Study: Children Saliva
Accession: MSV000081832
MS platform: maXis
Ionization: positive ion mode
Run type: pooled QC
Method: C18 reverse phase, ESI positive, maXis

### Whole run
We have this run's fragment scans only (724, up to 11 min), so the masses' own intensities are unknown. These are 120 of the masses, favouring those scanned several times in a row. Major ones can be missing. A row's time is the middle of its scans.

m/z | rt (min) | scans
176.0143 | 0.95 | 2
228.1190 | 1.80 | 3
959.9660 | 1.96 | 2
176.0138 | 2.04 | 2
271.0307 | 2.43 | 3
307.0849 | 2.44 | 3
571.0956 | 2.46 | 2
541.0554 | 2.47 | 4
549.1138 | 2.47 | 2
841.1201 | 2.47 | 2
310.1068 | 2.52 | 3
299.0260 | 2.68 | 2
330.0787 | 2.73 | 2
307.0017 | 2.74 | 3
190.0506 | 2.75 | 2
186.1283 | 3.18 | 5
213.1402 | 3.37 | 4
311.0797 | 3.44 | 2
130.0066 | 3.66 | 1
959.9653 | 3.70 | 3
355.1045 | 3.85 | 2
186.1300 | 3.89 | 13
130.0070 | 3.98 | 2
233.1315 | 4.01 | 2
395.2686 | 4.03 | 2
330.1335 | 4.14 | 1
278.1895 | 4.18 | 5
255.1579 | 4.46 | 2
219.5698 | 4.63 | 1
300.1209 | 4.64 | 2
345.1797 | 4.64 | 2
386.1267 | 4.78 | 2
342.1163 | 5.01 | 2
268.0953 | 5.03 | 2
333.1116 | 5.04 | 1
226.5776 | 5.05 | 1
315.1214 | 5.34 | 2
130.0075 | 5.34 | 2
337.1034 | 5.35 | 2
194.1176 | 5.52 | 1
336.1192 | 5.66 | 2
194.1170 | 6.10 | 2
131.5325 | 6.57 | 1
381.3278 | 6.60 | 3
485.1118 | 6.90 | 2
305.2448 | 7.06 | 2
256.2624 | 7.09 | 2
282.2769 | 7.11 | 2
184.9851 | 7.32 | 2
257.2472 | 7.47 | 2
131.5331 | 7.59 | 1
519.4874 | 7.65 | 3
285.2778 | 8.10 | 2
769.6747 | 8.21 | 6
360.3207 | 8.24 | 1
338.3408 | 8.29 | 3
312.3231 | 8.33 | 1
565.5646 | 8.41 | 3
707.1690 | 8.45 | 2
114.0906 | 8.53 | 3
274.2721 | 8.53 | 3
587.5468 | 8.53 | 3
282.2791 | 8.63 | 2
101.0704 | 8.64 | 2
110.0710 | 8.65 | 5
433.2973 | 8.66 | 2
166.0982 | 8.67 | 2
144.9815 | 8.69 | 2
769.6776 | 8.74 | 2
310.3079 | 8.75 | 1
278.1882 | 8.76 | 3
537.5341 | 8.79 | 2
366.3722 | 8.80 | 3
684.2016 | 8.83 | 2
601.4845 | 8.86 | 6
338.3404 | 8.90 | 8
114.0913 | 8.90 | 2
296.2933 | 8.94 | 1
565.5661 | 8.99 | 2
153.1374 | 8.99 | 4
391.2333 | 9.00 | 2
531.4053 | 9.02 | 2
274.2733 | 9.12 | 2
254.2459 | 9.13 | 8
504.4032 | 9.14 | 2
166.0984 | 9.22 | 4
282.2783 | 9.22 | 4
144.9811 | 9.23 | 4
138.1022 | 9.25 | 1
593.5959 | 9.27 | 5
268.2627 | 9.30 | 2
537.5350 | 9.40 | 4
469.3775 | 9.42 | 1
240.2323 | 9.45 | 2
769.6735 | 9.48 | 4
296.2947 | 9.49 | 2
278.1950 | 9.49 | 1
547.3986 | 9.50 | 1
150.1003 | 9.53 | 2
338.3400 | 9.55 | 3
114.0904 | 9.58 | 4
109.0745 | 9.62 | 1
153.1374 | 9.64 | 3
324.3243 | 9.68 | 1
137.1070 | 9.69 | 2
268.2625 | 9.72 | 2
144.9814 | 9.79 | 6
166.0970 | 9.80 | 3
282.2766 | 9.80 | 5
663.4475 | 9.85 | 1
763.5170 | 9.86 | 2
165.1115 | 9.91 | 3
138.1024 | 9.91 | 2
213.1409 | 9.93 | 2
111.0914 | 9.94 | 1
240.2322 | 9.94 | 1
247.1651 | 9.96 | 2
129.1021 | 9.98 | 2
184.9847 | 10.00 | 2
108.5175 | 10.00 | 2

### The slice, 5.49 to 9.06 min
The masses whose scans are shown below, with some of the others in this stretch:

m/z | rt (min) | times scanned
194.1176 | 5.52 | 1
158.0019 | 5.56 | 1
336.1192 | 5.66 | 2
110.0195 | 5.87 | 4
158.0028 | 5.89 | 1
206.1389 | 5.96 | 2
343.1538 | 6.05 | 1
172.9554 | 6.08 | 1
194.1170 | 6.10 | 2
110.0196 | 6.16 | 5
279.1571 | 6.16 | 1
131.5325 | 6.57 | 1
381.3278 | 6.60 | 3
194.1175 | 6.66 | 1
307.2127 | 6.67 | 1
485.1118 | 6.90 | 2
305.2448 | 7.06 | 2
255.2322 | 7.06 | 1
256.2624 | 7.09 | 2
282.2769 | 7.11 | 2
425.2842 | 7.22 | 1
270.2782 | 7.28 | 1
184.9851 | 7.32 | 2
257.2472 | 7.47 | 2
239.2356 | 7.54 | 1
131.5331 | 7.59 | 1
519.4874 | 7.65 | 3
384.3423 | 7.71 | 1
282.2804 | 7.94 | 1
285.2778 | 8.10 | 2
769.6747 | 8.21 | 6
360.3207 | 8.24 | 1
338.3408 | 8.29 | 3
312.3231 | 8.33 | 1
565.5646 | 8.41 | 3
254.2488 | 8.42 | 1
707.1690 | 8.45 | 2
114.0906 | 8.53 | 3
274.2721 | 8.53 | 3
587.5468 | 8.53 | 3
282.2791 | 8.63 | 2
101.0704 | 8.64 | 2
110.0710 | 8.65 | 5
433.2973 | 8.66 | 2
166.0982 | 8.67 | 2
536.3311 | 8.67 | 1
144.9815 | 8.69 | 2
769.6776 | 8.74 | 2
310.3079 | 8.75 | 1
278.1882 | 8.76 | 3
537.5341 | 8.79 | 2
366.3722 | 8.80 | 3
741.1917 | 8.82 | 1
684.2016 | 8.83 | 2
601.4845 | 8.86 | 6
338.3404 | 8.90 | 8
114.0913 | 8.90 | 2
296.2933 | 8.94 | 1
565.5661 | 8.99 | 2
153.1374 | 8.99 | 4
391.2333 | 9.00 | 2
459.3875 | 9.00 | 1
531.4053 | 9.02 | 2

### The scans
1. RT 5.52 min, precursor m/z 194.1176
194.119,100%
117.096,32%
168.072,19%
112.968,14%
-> Best ion formula, uncertain: C11H16NO2+.

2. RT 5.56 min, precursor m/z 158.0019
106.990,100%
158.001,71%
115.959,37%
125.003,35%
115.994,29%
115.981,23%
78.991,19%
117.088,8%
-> Probably not a sample metabolite as such: calcium adduct ion, CaC6H7ONa+. Estimated probability 0.69.

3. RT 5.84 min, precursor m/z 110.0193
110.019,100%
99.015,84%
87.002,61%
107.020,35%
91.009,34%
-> Likely inorganic or metal-containing ion. A better scan would help confirm this. Estimated probability 0.75.

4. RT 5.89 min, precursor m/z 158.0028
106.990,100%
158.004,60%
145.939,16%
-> Likely inorganic or metal-containing ion. A better scan would help confirm this. Estimated probability 0.70.

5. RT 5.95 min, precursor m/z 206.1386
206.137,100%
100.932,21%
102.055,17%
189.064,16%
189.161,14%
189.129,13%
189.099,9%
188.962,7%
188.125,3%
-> Best ion formula, uncertain: C9H20NO4+.

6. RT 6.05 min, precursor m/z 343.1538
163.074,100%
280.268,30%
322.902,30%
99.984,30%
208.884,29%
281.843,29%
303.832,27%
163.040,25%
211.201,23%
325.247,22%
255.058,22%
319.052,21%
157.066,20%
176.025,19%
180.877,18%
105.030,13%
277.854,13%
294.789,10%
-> Best ion formula, uncertain: C20H23O5+. Much of the strong signal is not assigned to this ion.

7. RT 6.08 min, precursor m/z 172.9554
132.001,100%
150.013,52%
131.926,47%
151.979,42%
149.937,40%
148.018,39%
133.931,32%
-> Likely inorganic or metal-containing ion. A better scan would help confirm this. Estimated probability 0.74.

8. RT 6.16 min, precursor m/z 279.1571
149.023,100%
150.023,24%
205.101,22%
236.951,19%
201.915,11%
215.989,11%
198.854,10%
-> Best ion formula, uncertain: C14H24NaO4+.

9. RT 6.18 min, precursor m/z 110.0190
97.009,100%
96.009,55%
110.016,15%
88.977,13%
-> Likely inorganic or metal-containing ion. A better scan would help confirm this. Estimated probability 0.76.

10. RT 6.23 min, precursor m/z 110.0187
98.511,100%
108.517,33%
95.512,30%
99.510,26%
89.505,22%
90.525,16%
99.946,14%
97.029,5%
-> Likely inorganic or metal-containing ion. A better scan would help confirm this. Estimated probability 0.72.

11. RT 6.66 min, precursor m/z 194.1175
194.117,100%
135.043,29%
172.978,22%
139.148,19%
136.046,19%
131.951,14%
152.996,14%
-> Best ion formula, uncertain: C11H16NO2+.

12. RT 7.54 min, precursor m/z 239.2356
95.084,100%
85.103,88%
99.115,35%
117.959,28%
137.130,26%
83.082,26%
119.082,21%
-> Composition C16H31O+; not identified further. A better scan would help confirm this. Much of the strong signal is not assigned to this ion.

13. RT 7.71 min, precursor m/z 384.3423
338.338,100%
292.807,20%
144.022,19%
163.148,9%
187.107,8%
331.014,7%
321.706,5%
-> Precursor loses CH2O2 to 338.338. Fragments with one fitting formula: 163.148 C12H19+. Formula: undetermined. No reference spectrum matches.

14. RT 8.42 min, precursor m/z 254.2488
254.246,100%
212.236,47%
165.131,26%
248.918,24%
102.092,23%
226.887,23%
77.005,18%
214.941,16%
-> Best ion formula, uncertain: C16H32NO+.

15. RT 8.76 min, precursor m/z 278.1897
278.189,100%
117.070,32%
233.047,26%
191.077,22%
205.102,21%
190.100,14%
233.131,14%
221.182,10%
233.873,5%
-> Precursor loses C2H7N to 233.131. Fragments with one fitting formula: 117.070 C9H9+. Formula: undetermined. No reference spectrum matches.

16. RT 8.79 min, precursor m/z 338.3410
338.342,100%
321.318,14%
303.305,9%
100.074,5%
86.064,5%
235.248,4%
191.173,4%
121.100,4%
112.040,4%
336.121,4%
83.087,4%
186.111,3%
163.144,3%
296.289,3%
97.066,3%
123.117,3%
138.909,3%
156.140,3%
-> Best ion formula, uncertain: C22H44NO+.

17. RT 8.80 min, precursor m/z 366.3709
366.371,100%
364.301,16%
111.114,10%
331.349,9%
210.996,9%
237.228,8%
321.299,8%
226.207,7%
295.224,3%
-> Best ion formula, uncertain: C24H48NO+. A better scan would help confirm this.

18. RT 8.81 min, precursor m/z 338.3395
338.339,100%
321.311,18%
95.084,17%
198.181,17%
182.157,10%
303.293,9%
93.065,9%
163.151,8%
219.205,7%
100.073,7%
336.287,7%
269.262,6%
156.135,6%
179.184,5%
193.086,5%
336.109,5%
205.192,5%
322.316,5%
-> Composition C22H44NO+; not identified further. A better scan would help confirm this.

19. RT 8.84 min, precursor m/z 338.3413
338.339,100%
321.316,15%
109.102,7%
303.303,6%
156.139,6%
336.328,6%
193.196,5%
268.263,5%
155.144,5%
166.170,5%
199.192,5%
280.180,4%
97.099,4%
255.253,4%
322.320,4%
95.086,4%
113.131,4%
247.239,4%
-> Precursor loses H2O + NH3 to 303.303. Fragments with one fitting formula: 156.139 C9H18NO+, 155.144 C10H19O+, 95.086 C7H11+. Formula: undetermined. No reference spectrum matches.

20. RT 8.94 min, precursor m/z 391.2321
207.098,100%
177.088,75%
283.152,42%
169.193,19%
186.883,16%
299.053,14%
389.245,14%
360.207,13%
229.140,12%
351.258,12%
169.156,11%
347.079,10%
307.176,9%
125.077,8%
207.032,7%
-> Likely Hexa(methoxymethyl)melamine, COCN(COC)c1nc(N(COC)COC)nc(N(COC)COC)n1 (C15H30N6O6, [M+H]+). Estimated probability 0.87.
Annotated peaks: 229.140 = C8H17N6O2+; 283.152 = C13H21N3O4+•
Chance of each structure for C15H30N6O6 [M+H]+: Hexa(methoxymethyl)melamine, COCN(COC)c1nc(N(COC)COC)nc(N(COC)COC)n1 (0.87); other (0.13)

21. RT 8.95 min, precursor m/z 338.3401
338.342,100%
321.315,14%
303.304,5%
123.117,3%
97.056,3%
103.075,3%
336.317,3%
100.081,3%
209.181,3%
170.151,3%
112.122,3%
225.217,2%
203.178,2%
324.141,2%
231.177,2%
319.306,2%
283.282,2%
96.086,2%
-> Composition C22H44NO+; not identified further. A better scan would help confirm this.

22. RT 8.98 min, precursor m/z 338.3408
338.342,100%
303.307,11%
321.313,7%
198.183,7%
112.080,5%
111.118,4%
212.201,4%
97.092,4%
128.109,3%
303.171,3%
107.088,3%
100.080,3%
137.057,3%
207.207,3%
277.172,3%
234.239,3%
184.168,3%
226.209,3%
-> Likely formula C22H43NO ([M+H]+, ion C22H44NO+).

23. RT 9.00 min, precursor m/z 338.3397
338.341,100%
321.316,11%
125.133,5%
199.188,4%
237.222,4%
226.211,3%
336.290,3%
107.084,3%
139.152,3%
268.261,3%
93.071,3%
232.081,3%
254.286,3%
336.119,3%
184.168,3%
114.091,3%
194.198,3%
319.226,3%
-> Best ion formula, uncertain: C22H44NO+. A better scan would help confirm this.

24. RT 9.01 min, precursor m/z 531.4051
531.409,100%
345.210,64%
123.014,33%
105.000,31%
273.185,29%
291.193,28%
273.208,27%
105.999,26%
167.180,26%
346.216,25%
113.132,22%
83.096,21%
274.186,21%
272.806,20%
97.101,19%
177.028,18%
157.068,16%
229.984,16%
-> [M+H]+ of C30H58O5S; a weak lead is CCCCCCCCCCCCOC(=O)CCSCCC(=O)OCCCCCCC(O)CCCCC or something close to it.

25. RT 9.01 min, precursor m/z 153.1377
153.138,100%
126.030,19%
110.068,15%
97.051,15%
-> Best ion formula, uncertain: C9H17N2+. A better scan would help confirm this.

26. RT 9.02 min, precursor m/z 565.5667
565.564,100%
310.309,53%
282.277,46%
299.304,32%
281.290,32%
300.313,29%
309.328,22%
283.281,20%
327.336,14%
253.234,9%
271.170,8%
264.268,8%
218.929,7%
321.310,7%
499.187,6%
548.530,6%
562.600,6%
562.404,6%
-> Likely N-[2-(hexadecanoylamino)ethyl]octadecanamide, CCCCCCCCCCCCCCCCCC(=O)NCCNC(=O)CCCCCCCCCCCCCCC or a close isomer (C36H72N2O2, [M+H]+). Estimated probability 0.71.
Annotated peaks: 264.268 = C18H34N+; 282.277 = C18H36NO+; 299.304 = C18H39N2O+; 309.328 = C20H41N2+; 310.309 = C20H40NO+; 327.336 = C20H43N2O+; 565.564 = C36H73N2O2+ (precursor)

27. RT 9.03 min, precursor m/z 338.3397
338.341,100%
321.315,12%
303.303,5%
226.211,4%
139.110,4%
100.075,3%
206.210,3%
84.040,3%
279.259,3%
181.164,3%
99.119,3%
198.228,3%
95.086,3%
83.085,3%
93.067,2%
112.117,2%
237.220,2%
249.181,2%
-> Composition C22H44NO+; not identified further. A better scan would help confirm this.

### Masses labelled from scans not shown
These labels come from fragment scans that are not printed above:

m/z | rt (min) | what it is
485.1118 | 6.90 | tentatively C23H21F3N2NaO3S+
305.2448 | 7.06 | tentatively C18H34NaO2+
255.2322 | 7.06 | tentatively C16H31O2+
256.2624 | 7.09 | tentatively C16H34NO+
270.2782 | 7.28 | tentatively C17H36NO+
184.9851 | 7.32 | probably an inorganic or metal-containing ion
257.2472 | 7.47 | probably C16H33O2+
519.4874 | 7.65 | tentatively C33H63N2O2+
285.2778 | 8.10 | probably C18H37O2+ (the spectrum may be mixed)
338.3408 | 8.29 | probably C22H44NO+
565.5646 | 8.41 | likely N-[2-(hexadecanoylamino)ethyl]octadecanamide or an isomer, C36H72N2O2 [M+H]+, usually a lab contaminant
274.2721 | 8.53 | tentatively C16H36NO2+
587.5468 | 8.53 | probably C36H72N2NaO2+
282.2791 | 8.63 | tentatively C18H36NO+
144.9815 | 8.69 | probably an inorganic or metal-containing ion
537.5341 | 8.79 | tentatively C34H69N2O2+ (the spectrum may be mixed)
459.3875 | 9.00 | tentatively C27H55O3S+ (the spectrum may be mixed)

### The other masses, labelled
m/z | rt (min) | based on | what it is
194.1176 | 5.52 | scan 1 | tentatively C11H16NO2+
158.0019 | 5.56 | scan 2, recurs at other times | probably a calcium adduct ion (perhaps background, or a peak's tail)
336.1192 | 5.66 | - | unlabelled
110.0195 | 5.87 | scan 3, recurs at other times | probably an inorganic or metal-containing ion (perhaps background, or a peak's tail)
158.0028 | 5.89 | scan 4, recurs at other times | probably an inorganic or metal-containing ion (perhaps background, or a peak's tail)
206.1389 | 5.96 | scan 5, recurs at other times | tentatively C9H20NO4+ (perhaps background, or a peak's tail)
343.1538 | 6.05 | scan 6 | tentatively C20H23O5+ (the spectrum may be mixed)
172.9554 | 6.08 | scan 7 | probably an inorganic or metal-containing ion
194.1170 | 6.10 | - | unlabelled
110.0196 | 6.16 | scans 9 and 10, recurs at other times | probably an inorganic or metal-containing ion (perhaps background, or a peak's tail)
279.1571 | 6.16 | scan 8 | tentatively C14H24NaO4+
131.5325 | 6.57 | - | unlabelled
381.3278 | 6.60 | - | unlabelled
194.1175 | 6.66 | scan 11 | tentatively C11H16NO2+
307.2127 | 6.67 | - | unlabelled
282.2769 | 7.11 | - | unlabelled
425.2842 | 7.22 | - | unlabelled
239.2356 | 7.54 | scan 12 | probably C16H31O+ (the spectrum may be mixed)
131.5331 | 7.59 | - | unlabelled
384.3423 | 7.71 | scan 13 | unlabelled
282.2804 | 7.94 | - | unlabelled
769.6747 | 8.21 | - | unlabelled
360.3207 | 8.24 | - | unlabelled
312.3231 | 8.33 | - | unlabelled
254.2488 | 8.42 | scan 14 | tentatively C16H32NO+
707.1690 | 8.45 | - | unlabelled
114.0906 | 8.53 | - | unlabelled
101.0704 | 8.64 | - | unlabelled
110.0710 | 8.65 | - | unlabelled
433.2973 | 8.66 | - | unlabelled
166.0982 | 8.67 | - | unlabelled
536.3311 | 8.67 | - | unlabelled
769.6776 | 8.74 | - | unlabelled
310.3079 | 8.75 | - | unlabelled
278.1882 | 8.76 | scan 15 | unlabelled
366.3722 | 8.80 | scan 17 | tentatively C24H48NO+
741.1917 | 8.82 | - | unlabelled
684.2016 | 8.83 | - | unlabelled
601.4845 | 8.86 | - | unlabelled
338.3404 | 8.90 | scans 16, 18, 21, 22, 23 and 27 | probably C22H43NO [M+H]+
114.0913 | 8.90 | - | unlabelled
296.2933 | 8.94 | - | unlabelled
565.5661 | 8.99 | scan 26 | likely N-[2-(hexadecanoylamino)ethyl]octadecanamide or an isomer, C36H72N2O2 [M+H]+, usually a lab contaminant
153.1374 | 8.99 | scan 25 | tentatively C9H17N2+
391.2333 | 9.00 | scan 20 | likely Hexa(methoxymethyl)melamine, C15H30N6O6 [M+H]+, usually a lab contaminant
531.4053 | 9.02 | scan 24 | tentatively CCCCCCCCCCCCOC(=O)CCSCCC(=O)OCCCCCCC(O)CCCCC or an isomer, C30H58O5S [M+H]+, usually a lab contaminant